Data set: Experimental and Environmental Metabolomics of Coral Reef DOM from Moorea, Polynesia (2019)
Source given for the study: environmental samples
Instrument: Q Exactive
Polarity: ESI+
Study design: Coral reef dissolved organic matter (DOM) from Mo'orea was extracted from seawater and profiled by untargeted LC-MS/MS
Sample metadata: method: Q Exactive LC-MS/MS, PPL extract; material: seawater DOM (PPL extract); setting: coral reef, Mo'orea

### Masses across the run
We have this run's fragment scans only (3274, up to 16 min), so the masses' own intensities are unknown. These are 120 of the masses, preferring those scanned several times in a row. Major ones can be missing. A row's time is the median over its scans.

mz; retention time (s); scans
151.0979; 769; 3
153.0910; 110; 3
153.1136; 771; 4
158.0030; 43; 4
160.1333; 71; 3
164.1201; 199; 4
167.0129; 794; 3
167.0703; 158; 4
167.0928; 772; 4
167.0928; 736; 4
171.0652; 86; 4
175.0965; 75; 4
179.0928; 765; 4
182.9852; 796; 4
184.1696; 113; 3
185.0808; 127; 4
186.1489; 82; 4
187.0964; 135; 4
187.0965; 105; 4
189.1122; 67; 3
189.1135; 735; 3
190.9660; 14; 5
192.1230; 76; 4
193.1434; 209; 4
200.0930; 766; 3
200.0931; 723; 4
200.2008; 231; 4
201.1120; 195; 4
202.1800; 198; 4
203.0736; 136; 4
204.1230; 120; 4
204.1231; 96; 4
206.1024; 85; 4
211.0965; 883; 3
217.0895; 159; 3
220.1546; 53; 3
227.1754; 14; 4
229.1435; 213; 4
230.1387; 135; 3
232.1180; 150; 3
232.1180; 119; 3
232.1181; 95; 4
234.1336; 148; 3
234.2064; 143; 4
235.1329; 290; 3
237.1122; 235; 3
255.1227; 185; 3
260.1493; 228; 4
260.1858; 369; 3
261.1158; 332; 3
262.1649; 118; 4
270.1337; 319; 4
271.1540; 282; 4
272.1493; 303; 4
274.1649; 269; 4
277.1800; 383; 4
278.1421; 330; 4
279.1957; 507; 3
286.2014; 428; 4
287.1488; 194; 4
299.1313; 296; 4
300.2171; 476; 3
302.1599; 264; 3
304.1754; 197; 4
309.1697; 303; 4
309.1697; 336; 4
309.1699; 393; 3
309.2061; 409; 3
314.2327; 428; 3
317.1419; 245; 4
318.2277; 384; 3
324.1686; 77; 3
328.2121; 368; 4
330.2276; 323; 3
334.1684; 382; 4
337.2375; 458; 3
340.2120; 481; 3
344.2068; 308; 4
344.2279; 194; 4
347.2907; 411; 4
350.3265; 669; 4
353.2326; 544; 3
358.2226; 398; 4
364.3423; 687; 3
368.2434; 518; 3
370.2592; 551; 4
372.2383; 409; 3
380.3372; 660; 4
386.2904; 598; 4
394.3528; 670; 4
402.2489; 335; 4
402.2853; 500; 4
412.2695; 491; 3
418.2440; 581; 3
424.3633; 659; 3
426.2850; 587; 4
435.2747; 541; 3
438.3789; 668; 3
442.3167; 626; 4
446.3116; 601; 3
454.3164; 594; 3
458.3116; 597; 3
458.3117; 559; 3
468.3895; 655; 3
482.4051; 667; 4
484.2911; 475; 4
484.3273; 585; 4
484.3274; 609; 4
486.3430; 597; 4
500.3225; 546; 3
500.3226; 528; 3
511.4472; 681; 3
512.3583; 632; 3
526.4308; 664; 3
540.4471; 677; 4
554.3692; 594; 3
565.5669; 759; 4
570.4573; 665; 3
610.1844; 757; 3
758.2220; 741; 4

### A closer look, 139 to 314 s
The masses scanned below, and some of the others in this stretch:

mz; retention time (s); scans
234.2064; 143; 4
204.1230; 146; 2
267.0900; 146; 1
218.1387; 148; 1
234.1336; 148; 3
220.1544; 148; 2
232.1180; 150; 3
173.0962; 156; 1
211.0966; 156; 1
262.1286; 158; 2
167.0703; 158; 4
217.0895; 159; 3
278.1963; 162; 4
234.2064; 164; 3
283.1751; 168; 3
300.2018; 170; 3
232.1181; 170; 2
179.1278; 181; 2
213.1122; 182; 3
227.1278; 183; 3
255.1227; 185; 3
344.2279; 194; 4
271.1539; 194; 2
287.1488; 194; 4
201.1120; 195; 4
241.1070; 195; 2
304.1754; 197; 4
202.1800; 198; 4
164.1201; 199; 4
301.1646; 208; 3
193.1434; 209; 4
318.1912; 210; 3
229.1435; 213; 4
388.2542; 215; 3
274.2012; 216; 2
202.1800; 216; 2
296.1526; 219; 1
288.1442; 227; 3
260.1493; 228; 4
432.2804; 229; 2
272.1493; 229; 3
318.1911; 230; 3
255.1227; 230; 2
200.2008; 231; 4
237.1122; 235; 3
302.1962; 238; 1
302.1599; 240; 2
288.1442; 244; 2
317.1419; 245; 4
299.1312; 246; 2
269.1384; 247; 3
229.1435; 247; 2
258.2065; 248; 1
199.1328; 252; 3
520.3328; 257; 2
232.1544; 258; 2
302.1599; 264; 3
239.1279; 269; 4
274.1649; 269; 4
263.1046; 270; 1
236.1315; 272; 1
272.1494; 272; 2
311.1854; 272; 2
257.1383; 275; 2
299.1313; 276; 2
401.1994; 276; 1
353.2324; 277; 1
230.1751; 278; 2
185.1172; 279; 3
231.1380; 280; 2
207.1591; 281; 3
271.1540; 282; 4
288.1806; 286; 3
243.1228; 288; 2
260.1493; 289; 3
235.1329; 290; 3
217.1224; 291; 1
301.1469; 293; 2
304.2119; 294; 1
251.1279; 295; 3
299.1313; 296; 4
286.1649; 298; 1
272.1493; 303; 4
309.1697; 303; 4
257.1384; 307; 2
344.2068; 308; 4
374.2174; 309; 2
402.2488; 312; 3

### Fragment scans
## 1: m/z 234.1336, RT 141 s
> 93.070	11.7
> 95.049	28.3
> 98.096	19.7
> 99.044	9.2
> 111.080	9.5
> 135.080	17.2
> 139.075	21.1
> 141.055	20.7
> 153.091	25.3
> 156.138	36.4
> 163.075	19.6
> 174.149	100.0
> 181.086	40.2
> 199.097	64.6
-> The ion is C10H20NO5+.
Peak assignments: 93.070 C7H9+; 95.049 C6H7O+; 99.044 C5H7O2+ (C5H13NO3 lost); 111.080 C7H11O+ (C3H9NO4 lost); 139.075 C8H11O2+; 141.055 C7H9O3+; 156.138 C9H18NO+ (CH2O4 lost); 163.075 C10H11O2+; 181.086 C10H13O3+ (2 H2O + NH3 lost); 199.097 C10H15O4+ (H2O + NH3 lost)

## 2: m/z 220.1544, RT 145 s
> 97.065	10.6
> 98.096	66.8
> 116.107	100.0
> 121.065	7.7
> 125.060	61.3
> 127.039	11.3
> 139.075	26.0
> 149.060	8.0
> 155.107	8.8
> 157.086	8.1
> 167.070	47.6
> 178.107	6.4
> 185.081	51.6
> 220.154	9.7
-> Tentative composition C10H22NO4+.
Peak assignments: 97.065 C6H9O+; 98.096 C6H12N+ (C4H10O4 lost); 116.107 C6H14NO+ (C4H8O3 lost); 125.060 C7H9O2+; 139.075 C8H11O2+; 155.107 C9H15O2+; 157.086 C8H13O3+; 178.107 C7H16NO4+ (C3H6 lost); 220.154 C10H22NO4+ (precursor)

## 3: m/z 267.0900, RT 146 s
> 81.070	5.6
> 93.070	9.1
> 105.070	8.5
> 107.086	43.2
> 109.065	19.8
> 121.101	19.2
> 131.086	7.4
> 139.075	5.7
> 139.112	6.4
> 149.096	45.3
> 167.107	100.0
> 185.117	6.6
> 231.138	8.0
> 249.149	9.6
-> Tentative composition C10H19O6S+. Another ion of the same compound would help confirm this.
Peak assignments: 81.070 C6H9+ (C4H10O6S lost); 93.070 C7H9+; 105.070 C8H9+; 107.086 C8H11+; 109.065 C7H9O+; 139.075 C8H11O2+; 139.112 C9H15O+ (CH4O5S lost); 185.117 C10H17O3+ (H2O3S lost)

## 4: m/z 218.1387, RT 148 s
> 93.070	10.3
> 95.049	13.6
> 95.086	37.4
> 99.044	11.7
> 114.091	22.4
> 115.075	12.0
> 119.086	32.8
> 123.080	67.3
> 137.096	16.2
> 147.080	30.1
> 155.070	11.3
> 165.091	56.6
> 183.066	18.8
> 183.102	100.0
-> The ion is C10H20NO4+.
Peak assignments: 93.070 C7H9+; 95.049 C6H7O+; 95.086 C7H11+ (C3H9NO4 lost); 99.044 C5H7O2+ (C5H13NO2 lost); 115.075 C6H11O2+ (C4H9NO2 lost); 119.086 C9H11+; 147.080 C10H11O+; 155.070 C8H11O3+; 183.102 C10H15O3+ (H2O + NH3 lost)

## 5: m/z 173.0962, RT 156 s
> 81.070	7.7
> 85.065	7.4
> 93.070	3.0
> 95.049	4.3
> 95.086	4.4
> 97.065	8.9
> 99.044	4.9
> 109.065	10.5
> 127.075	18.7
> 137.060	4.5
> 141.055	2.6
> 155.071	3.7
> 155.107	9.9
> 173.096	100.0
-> Tentative composition C12H13O+. Possibly formed in the source.

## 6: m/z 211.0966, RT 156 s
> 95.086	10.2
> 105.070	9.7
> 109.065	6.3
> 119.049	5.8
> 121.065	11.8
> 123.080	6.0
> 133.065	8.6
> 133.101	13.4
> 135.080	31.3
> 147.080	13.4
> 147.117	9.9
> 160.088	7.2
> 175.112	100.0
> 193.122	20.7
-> The ion is C11H15O4+.

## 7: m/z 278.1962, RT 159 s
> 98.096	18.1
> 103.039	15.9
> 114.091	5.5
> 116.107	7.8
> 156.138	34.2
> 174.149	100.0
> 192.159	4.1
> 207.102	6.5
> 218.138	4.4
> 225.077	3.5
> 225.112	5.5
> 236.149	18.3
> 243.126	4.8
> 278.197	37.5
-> C13H28NO5+; most likely C13H27NO5 as [M+H]+. No structure assigned.
Peak assignments: 98.096 C6H12N+ (C7H16O5 lost); 103.039 C4H7O3+ (C9H21NO2 lost); 114.091 C6H12NO+ (C7H16O4 lost); 116.107 C6H14NO+ (C7H14O4 lost); 156.138 C9H18NO+ (C4H10O4 lost); 174.149 C9H20NO2+ (C4H8O3 lost); 192.159 C9H22NO3+ (C4H6O2 lost); 218.138 C10H20NO4+ (C3H8O lost); 236.149 C10H22NO5+ (C3H6 lost); 278.197 C13H28NO5+ (precursor)

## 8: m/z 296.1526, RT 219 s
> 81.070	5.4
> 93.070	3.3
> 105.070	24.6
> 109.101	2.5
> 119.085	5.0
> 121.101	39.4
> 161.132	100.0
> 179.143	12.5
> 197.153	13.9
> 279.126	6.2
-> Tentative composition C12H26NO5S+.
Peak assignments: 81.070 C6H9+; 105.070 C8H9+; 119.085 C9H11+; 161.132 C12H17+; 197.153 C12H21O2+; 279.126 C12H23O5S+ (NH3 lost)

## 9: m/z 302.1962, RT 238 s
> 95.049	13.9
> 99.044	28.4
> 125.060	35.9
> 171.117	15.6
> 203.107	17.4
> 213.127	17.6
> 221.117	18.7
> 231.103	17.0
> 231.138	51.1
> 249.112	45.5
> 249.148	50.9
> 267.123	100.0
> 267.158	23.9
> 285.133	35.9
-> C15H28NO5+; most likely C15H24O5 as [M+NH4]+. No structure assigned.
Peak assignments: 95.049 C6H7O+; 99.044 C5H7O2+; 125.060 C7H9O2+ (C8H19NO3 lost); 171.117 C13H15+; 203.107 C13H15O2+; 213.127 C15H17O+; 221.117 C13H17O3+; 231.138 C15H19O2+; 249.148 C15H21O3+ (2 H2O + NH3 lost); 267.158 C15H23O4+ (H2O + NH3 lost)

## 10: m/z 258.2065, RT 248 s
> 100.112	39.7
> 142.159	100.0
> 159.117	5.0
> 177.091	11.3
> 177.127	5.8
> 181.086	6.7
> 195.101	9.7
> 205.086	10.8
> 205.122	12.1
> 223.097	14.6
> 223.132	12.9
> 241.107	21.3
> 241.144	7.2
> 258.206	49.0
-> C14H28NO3+; most likely C14H27NO3 as [M+H]+. No structure assigned.
Peak assignments: 100.112 C6H14N+ (C8H14O3 lost); 142.159 C9H20N+ (C5H8O3 lost); 177.127 C12H17O+; 258.206 C14H28NO3+ (precursor)

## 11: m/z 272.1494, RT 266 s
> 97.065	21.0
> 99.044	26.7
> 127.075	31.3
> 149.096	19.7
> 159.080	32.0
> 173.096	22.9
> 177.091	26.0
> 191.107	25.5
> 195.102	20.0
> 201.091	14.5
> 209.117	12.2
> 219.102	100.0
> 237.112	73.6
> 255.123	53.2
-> C13H22NO5+; most likely C13H18O5 as [M+NH4]+. No structure assigned.
Peak assignments: 97.065 C6H9O+ (C7H13NO4 lost); 99.044 C5H7O2+ (C8H15NO3 lost); 159.080 C11H11O+; 173.096 C12H13O+; 177.091 C11H13O2+; 191.107 C12H15O2+; 195.102 C11H15O3+ (C2H7NO2 lost); 201.091 C13H13O2+; 209.117 C12H17O3+ (CH5NO2 lost); 219.102 C13H15O3+ (2 H2O + NH3 lost); 237.112 C13H17O4+ (H2O + NH3 lost); 255.123 C13H19O5+ (NH3 lost)

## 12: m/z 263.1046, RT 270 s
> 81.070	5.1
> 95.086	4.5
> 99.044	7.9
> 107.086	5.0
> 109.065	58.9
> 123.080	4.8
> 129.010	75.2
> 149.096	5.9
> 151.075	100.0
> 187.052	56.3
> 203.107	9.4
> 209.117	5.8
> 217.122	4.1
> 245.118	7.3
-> The ion is C13H20KO3+. Another ion of the same compound would help confirm this.
Peak assignments: 81.070 C6H9+ (C7H11KO3 lost); 95.086 C7H11+ (C6H9KO3 lost); 99.044 C5H7O2+ (C8H13KO lost); 107.086 C8H11+ (C5H9KO3 lost); 109.065 C7H9O+ (C6H11KO2 lost); 129.010 C7H6K+ (C6H14O3 lost); 151.075 C9H11O2+ (C4H9KO lost); 187.052 C10H12KO+ (C3H8O2 lost); 209.117 C12H17O3+ (CH3K lost)

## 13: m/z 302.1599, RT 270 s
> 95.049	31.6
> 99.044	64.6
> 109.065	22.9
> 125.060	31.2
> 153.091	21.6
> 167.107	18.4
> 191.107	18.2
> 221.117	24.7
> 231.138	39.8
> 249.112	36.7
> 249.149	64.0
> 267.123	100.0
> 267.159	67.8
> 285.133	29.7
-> C14H24NO6+; most likely C14H20O6 as [M+NH4]+. No structure assigned.
Peak assignments: 95.049 C6H7O+; 99.044 C5H7O2+; 109.065 C7H9O+ (C7H15NO5 lost); 125.060 C7H9O2+ (C7H15NO4 lost); 191.107 C12H15O2+; 221.117 C13H17O3+; 249.112 C14H17O4+ (2 H2O + NH3 lost); 267.123 C14H19O5+ (H2O + NH3 lost); 285.133 C14H21O6+ (NH3 lost)

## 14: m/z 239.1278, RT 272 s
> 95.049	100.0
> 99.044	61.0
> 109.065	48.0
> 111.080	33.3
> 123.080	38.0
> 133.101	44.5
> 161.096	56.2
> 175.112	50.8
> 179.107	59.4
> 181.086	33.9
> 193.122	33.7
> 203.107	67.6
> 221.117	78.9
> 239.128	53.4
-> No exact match. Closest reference: artemisinin, CC1CCC2C(C)C(=O)OC3OC4(C)CCC1C32OO4 ([M+H-H2O]+ 265.1434), shifted by -26.0157 (-C2H2). 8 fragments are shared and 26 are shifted. Ion formula C13H19O4+. The scaffold is a hypothesis.
Peak assignments: 95.049 C6H7O+ (C7H12O3 lost); 99.044 C5H7O2+ (C8H12O2 lost); 109.065 C7H9O+ (C6H10O3 lost); 161.096 C11H13O+ (C2H6O3 lost); 175.112 C12H15O+ (CH2O2 + H2O lost); 179.107 C11H15O2+ (C2H4O2 lost); 181.086 C10H13O3+ (C3H6O lost); 193.122 C12H17O2+ (CH2O2 lost); 203.107 C13H15O2+ (2 H2O lost); 221.117 C13H17O3+ (H2O lost); 239.128 C13H19O4+ (precursor)

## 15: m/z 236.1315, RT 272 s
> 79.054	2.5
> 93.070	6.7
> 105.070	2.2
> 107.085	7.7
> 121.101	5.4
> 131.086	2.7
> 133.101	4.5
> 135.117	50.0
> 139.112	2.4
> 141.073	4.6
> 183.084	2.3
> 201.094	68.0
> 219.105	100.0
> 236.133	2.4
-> The ion is C10H22NO3S+.
Peak assignments: 93.070 C7H9+; 107.085 C8H11+; 135.117 C10H15+; 141.073 C8H13S+; 201.094 C10H17O2S+ (H2O + NH3 lost); 219.105 C10H19O3S+ (NH3 lost); 236.133 C10H22NO3S+ (precursor)

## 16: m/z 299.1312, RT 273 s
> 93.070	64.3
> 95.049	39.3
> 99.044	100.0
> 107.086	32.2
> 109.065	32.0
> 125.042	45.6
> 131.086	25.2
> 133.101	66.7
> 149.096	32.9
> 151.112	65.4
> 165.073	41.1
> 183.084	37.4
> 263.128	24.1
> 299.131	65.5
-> The ion is C15H23O4S+.
Peak assignments: 93.070 C7H9+; 95.049 C6H7O+; 99.044 C5H7O2+; 107.086 C8H11+ (C7H12O4S lost); 109.065 C7H9O+ (C8H14O3S lost); 125.042 C7H9S+ (C8H14O4 lost); 165.073 C10H13S+ (C5H10O4 lost); 183.084 C10H15OS+ (C5H8O3 lost); 263.128 C15H19O4+; 299.131 C15H23O4S+ (precursor)

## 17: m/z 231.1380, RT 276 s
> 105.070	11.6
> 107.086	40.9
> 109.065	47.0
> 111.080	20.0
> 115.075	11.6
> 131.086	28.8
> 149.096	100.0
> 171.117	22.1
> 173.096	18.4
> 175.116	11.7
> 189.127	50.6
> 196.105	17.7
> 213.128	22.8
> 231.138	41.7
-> The ion is C15H19O2+.
Peak assignments: 105.070 C8H9+ (C7H10O2 lost); 107.086 C8H11+ (C7H8O2 lost); 109.065 C7H9O+ (C8H10O lost); 111.080 C7H11O+ (C8H8O lost); 115.075 C6H11O2+ (C9H8 lost); 171.117 C13H15+ (C2H4O2 lost); 173.096 C12H13O+ (C3H6O lost); 189.127 C13H17O+ (C2H2O lost); 213.128 C15H17O+ (H2O lost); 231.138 C15H19O2+ (precursor)

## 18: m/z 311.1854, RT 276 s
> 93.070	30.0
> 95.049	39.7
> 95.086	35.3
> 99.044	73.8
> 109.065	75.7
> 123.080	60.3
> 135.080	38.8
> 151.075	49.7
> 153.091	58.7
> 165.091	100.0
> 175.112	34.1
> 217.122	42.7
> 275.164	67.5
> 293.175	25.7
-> The ion is C17H27O5+.
Peak assignments: 93.070 C7H9+; 95.049 C6H7O+; 95.086 C7H11+; 99.044 C5H7O2+; 109.065 C7H9O+; 151.075 C9H11O2+ (C8H16O3 lost); 175.112 C12H15O+ (C5H12O4 lost); 217.122 C14H17O2+; 275.164 C17H23O3+ (2 H2O lost); 293.175 C17H25O4+ (H2O lost)

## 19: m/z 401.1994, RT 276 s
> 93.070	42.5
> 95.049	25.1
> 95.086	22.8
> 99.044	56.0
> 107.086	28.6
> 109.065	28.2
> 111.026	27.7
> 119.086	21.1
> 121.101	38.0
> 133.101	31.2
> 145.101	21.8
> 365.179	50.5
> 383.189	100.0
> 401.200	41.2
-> C20H33O6S+; most likely C20H32O6S as [M+H]+. No structure assigned.
Peak assignments: 93.070 C7H9+; 95.049 C6H7O+; 95.086 C7H11+; 99.044 C5H7O2+; 107.086 C8H11+; 109.065 C7H9O+; 111.026 C6H7S+; 119.086 C9H11+; 365.179 C20H29O4S+ (2 H2O lost); 383.189 C20H31O5S+ (H2O lost); 401.200 C20H33O6S+ (precursor)

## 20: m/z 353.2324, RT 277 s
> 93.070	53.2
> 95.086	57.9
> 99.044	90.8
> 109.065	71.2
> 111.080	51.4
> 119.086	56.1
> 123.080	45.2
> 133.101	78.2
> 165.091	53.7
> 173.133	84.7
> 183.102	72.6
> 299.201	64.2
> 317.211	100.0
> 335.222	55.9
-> C20H33O5+; most likely C20H32O5 as [M+H]+. No structure assigned.
Peak assignments: 93.070 C7H9+; 95.086 C7H11+; 99.044 C5H7O2+; 109.065 C7H9O+; 111.080 C7H11O+; 119.086 C9H11+; 173.133 C13H17+ (C7H16O5 lost); 183.102 C10H15O3+ (C10H18O2 lost); 299.201 C20H27O2+ (3 H2O lost); 317.211 C20H29O3+ (2 H2O lost); 335.222 C20H31O4+ (H2O lost)

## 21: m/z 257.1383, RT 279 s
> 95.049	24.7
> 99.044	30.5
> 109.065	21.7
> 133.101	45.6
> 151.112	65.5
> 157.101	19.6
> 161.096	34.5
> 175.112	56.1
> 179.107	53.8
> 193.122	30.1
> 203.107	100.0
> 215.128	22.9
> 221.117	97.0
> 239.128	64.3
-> The ion is C13H21O5+.
Peak assignments: 95.049 C6H7O+ (C7H14O4 lost); 99.044 C5H7O2+ (C8H14O3 lost); 109.065 C7H9O+ (C6H12O4 lost); 157.101 C12H13+; 161.096 C11H13O+; 175.112 C12H15O+; 179.107 C11H15O2+ (C2H6O3 lost); 193.122 C12H17O2+ (CH2O2 + H2O lost); 203.107 C13H15O2+ (3 H2O lost); 215.128 C11H19O4+ (C2H2O lost); 221.117 C13H17O3+ (2 H2O lost); 239.128 C13H19O4+ (H2O lost)

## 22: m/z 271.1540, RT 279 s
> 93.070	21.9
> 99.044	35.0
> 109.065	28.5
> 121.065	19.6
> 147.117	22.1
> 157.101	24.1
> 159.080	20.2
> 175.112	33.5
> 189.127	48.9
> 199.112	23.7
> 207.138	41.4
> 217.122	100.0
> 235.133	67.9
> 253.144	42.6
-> The ion is C14H23O5+.
Peak assignments: 93.070 C7H9+ (C7H14O5 lost); 99.044 C5H7O2+ (C9H16O3 lost); 109.065 C7H9O+ (C7H14O4 lost); 157.101 C12H13+; 159.080 C11H11O+; 175.112 C12H15O+; 189.127 C13H17O+; 199.112 C14H15O+; 207.138 C13H19O2+ (CH2O2 + H2O lost); 217.122 C14H17O2+ (3 H2O lost); 235.133 C14H19O3+ (2 H2O lost); 253.144 C14H21O4+ (H2O lost)

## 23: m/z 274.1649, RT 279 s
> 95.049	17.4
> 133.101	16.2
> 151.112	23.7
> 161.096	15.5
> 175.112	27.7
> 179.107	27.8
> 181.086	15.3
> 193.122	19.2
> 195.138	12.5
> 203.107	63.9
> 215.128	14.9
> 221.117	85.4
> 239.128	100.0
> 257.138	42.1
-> The ion is C13H24NO5+.
Peak assignments: 95.049 C6H7O+ (C7H17NO4 lost); 161.096 C11H13O+; 175.112 C12H15O+; 179.107 C11H15O2+; 181.086 C10H13O3+; 193.122 C12H17O2+; 195.138 C12H19O2+ (CH5NO3 lost); 203.107 C13H15O2+; 215.128 C11H19O4+ (C2H5NO lost); 221.117 C13H17O3+ (2 H2O + NH3 lost); 239.128 C13H19O4+ (H2O + NH3 lost); 257.138 C13H21O5+ (NH3 lost)

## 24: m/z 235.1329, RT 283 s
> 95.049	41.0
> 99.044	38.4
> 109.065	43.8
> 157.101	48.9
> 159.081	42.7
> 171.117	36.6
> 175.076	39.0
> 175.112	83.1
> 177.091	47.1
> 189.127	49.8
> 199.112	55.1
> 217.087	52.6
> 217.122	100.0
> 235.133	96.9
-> Level 3: related to the [M+H-H2O]+ ion of artemisinin, CC1CCC2C(C)C(=O)OC3OC4(C)CCC1C32OO4, with -CH2O (-30.0106 Da). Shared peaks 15, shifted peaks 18. Ion formula C14H19O3+. The link is tentative.
Peak assignments: 95.049 C6H7O+ (C8H12O2 lost); 99.044 C5H7O2+ (C9H12O lost); 109.065 C7H9O+ (C7H10O2 lost); 157.101 C12H13+ (C2H6O3 lost); 159.081 C11H11O+ (C3H8O2 lost); 171.117 C13H15+ (CH2O2 + H2O lost); 175.112 C12H15O+ (C2H4O2 lost); 177.091 C11H13O2+ (C3H6O lost); 189.127 C13H17O+ (CH2O2 lost); 199.112 C14H15O+ (2 H2O lost); 217.122 C14H17O2+ (H2O lost); 235.133 C14H19O3+ (precursor)

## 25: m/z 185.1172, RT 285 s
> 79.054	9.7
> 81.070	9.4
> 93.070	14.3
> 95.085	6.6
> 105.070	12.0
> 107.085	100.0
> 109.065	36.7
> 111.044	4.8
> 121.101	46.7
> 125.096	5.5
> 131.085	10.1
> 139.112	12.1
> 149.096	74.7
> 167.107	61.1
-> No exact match. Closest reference: Loliolide, CC1(C)CC(O)CC2(C)OC(=O)C=C12 ([M+H]+ 197.1172), shifted by -12.0000 (-C). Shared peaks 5, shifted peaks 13. Likely C10H16O3, observed as [M+H]+. The link is tentative.
Peak assignments: 79.054 C6H7+ (C4H10O3 lost); 81.070 C6H9+ (C4H8O3 lost); 93.070 C7H9+ (C3H8O3 lost); 95.085 C7H11+ (C3H6O3 lost); 105.070 C8H9+; 107.085 C8H11+ (C2H6O3 lost); 109.065 C7H9O+ (C3H8O2 lost); 111.044 C6H7O2+ (C4H10O lost); 139.112 C9H15O+ (CH2O2 lost)

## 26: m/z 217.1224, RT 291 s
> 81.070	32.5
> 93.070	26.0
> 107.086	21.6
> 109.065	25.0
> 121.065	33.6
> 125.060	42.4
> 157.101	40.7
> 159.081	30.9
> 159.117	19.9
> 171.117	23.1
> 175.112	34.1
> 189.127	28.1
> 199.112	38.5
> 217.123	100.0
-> The ion is C14H17O2+.
Peak assignments: 81.070 C6H9+ (C8H8O2 lost); 93.070 C7H9+ (C7H8O2 lost); 107.086 C8H11+ (C6H6O2 lost); 109.065 C7H9O+ (C7H8O lost); 125.060 C7H9O2+ (C7H8 lost); 157.101 C12H13+ (C2H4O2 lost); 159.081 C11H11O+ (C3H6O lost); 171.117 C13H15+ (CH2O2 lost); 175.112 C12H15O+ (C2H2O lost); 189.127 C13H17O+ (CO lost); 199.112 C14H15O+ (H2O lost); 217.123 C14H17O2+ (precursor)

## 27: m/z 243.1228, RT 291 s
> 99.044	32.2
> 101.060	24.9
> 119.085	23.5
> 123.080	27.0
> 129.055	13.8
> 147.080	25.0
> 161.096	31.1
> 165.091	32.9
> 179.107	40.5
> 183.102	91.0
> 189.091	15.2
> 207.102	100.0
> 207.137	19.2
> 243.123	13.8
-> The ion is C12H19O5+.
Peak assignments: 99.044 C5H7O2+ (C7H12O3 lost); 101.060 C5H9O2+ (C7H10O3 lost); 119.085 C9H11+ (C3H8O5 lost); 129.055 C6H9O3+ (C6H10O2 lost); 147.080 C10H11O+; 161.096 C11H13O+; 179.107 C11H15O2+ (CH2O2 + H2O lost); 183.102 C10H15O3+ (C2H4O2 lost); 189.091 C12H13O2+ (3 H2O lost); 207.102 C12H15O3+ (2 H2O lost); 243.123 C12H19O5+ (precursor)

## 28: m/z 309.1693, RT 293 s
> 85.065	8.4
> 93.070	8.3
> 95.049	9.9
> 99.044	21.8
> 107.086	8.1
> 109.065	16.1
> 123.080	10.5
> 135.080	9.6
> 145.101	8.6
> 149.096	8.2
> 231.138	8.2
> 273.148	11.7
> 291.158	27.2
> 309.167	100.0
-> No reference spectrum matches. Formula: undetermined. Precursor loses H2O to 291.158, 2 H2O to 273.148. Small ions: 109.065 C7H9O+, 107.086 C8H11+, 99.044 C5H7O2+, 95.049 C6H7O+, 93.070 C7H9+, 85.065 C5H9O+.

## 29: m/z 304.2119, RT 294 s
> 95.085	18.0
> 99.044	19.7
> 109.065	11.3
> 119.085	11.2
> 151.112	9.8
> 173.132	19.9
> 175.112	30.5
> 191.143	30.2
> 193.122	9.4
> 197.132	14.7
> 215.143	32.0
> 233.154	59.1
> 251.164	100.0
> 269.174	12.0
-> C15H30NO5+; most likely C15H26O5 as [M+NH4]+. No structure assigned.
Peak assignments: 95.085 C7H11+; 99.044 C5H7O2+; 109.065 C7H9O+; 119.085 C9H11+; 173.132 C13H17+; 175.112 C12H15O+; 191.143 C13H19O+; 193.122 C12H17O2+; 215.143 C15H19O+; 233.154 C15H21O2+; 251.164 C15H23O3+ (2 H2O + NH3 lost); 269.174 C15H25O4+ (H2O + NH3 lost)

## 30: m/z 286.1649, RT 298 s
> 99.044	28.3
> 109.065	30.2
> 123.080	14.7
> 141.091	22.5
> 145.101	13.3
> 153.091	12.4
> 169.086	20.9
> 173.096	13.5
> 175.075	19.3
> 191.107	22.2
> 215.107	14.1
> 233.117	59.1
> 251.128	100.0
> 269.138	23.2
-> The ion is C14H24NO5+.
Peak assignments: 99.044 C5H7O2+ (C9H17NO3 lost); 109.065 C7H9O+ (C7H15NO4 lost); 141.091 C8H13O2+ (C6H11NO3 lost); 169.086 C9H13O3+ (C5H11NO2 lost); 173.096 C12H13O+; 175.075 C11H11O2+; 191.107 C12H15O2+; 215.107 C14H15O2+; 233.117 C14H17O3+ (2 H2O + NH3 lost); 251.128 C14H19O4+ (H2O + NH3 lost); 269.138 C14H21O5+ (NH3 lost)

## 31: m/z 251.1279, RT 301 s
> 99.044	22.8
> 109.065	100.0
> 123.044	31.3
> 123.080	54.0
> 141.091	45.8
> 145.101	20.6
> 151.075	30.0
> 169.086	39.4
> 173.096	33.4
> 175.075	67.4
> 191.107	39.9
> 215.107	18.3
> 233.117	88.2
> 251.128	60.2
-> The ion is C14H19O4+.
Peak assignments: 99.044 C5H7O2+ (C9H12O2 lost); 109.065 C7H9O+ (C7H10O3 lost); 123.044 C7H7O2+ (C7H12O2 lost); 141.091 C8H13O2+ (C6H6O2 lost); 151.075 C9H11O2+ (C5H8O2 lost); 169.086 C9H13O3+ (C5H6O lost); 173.096 C12H13O+ (C2H6O3 lost); 175.075 C11H11O2+ (C3H8O2 lost); 191.107 C12H15O2+ (C2H4O2 lost); 215.107 C14H15O2+ (2 H2O lost); 233.117 C14H17O3+ (H2O lost); 251.128 C14H19O4+ (precursor)

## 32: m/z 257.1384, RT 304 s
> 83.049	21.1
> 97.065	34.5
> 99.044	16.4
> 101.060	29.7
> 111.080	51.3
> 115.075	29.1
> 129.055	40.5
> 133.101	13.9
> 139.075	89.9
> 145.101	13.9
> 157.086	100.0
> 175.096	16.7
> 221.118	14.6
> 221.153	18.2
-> C13H21O5+; most likely C13H20O5 as [M+H]+. No structure assigned.
Peak assignments: 83.049 C5H7O+ (C8H14O4 lost); 97.065 C6H9O+ (C7H12O4 lost); 99.044 C5H7O2+ (C8H14O3 lost); 101.060 C5H9O2+ (C8H12O3 lost); 111.080 C7H11O+ (C6H10O4 lost); 115.075 C6H11O2+ (C7H10O3 lost); 129.055 C6H9O3+ (C7H12O2 lost); 139.075 C8H11O2+ (C5H10O3 lost); 157.086 C8H13O3+ (C5H8O2 lost); 175.096 C8H15O4+ (C5H6O lost); 221.118 C13H17O3+ (2 H2O lost)

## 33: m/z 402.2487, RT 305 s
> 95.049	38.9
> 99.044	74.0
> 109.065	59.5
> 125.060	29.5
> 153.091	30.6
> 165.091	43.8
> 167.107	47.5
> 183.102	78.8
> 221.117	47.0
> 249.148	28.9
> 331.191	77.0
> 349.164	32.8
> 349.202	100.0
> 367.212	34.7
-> C20H36NO7+; most likely C20H32O7 as [M+NH4]+. No structure assigned.
Peak assignments: 95.049 C6H7O+; 99.044 C5H7O2+; 109.065 C7H9O+; 125.060 C7H9O2+; 183.102 C10H15O3+; 221.117 C13H17O3+; 331.191 C20H27O4+; 349.202 C20H29O5+ (2 H2O + NH3 lost); 367.212 C20H31O6+ (H2O + NH3 lost)

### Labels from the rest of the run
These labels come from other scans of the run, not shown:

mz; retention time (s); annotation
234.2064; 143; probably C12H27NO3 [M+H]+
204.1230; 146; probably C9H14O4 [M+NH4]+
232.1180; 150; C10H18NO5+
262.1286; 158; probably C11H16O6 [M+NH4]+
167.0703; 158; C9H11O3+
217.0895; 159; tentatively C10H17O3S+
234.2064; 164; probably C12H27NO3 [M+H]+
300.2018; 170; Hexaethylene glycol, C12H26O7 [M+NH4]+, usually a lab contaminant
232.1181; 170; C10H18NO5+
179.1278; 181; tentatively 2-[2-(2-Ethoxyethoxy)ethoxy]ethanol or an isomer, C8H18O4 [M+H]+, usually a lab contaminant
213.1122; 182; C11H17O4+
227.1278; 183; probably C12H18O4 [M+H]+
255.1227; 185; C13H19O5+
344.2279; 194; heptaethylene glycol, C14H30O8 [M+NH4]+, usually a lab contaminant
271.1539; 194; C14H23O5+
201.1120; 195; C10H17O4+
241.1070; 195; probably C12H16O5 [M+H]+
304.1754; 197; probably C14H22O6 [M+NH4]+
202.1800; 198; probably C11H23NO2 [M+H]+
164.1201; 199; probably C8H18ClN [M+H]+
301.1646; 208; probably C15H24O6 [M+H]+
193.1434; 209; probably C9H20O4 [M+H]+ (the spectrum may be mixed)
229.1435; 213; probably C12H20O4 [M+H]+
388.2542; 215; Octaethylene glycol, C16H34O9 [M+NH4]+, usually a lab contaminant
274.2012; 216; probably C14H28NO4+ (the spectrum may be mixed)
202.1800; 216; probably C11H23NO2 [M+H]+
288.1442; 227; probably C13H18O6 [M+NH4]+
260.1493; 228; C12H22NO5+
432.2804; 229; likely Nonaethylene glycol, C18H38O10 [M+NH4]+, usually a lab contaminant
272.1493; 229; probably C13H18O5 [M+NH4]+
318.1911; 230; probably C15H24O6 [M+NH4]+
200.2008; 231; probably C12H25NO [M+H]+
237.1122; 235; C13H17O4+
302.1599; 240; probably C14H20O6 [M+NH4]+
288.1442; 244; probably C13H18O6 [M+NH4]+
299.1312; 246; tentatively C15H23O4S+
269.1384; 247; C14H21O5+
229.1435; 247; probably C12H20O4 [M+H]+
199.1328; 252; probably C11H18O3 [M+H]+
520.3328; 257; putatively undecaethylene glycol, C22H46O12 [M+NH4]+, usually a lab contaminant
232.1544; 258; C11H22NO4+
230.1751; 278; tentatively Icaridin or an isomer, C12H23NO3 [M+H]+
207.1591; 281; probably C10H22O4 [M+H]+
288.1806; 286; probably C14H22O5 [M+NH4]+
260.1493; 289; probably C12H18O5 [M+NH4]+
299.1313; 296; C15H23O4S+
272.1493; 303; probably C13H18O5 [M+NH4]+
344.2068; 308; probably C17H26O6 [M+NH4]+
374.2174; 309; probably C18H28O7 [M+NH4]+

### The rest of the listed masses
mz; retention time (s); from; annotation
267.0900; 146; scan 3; tentatively C10H19O6S+
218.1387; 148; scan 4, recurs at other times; C10H20NO4+ (perhaps background, or a peak's tail)
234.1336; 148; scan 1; C10H20NO5+
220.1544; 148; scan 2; tentatively C10H22NO4+
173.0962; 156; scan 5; tentatively C12H13O+
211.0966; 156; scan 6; probably C11H15O4+
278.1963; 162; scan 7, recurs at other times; probably C13H27NO5 [M+H]+ (perhaps background, or a peak's tail)
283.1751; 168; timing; probably [M+H]+ of the molecule that gives 300.2018 (Hexaethylene glycol), usually a lab contaminant
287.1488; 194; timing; probably [M+H]+ of the molecule that gives 304.1754 (C14H22O6)
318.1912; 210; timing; probably [M+NH4]+ of the molecule that gives 301.1646 (C15H24O6)
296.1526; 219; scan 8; tentatively C12H26NO5S+
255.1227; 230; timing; probably [M+H]+ of the molecule that gives 272.1493 (C13H18O5)
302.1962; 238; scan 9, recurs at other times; probably C15H24O5 [M+NH4]+ (perhaps background, or a peak's tail)
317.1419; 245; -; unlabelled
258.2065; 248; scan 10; probably C14H27NO3 [M+H]+
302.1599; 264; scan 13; probably C14H20O6 [M+NH4]+
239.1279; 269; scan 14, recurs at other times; C13H19O4+ (perhaps background, or a peak's tail)
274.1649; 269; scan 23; C13H24NO5+
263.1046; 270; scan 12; probably C13H20KO3+
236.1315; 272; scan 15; C10H22NO3S+
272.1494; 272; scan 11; probably C13H18O5 [M+NH4]+
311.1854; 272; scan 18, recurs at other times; C17H27O5+ (perhaps background, or a peak's tail)
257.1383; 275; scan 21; C13H21O5+
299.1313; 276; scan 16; C15H23O4S+
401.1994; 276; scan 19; probably C20H32O6S [M+H]+
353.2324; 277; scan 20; probably C20H32O5 [M+H]+
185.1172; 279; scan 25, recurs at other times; probably C10H16O3 [M+H]+ (perhaps background, or a peak's tail)
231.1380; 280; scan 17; C15H19O2+
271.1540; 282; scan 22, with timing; probably [M+H]+ of the molecule that gives 288.1806 (C14H22O5)
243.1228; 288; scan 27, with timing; probably [M+H]+ of the molecule that gives 260.1493 (C12H18O5)
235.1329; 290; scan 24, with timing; probably [M+H-2H2O]+ of the molecule that gives 288.1806 (C14H22O5)
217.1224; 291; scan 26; C14H17O2+
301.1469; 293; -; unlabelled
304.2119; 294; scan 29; probably C15H26O5 [M+NH4]+
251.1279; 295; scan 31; C14H19O4+
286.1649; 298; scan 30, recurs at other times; C14H24NO5+ (perhaps background, or a peak's tail)
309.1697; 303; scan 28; unlabelled
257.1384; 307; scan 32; probably C13H20O5 [M+H]+
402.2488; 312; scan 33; probably C20H32O7 [M+NH4]+

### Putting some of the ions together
- At 170 s, 2 masses probably come from one molecule, Hexaethylene glycol (C12H26O7), usually a lab contaminant: 300.2018 [M+NH4]+ and 283.1751 [M+H]+.
- At 197 s, 2 masses probably come from one molecule, C14H22O6: 304.1754 [M+NH4]+ and 287.1488 [M+H]+.
- At 208 s, 2 masses probably come from one molecule, C15H24O6: 301.1646 [M+H]+ and 318.1912 [M+NH4]+.
- At 229 s, 2 masses probably come from one molecule, C13H18O5: 272.1493 [M+NH4]+ and 255.1227 [M+H]+.
- At 286 s, 3 masses probably come from one molecule, C14H22O5: 288.1806 [M+NH4]+, 271.1540 [M+H]+ and 235.1329 [M+H-2H2O]+.
- At 289 s, 2 masses probably come from one molecule, C12H18O5: 260.1493 [M+NH4]+ and 243.1228 [M+H]+.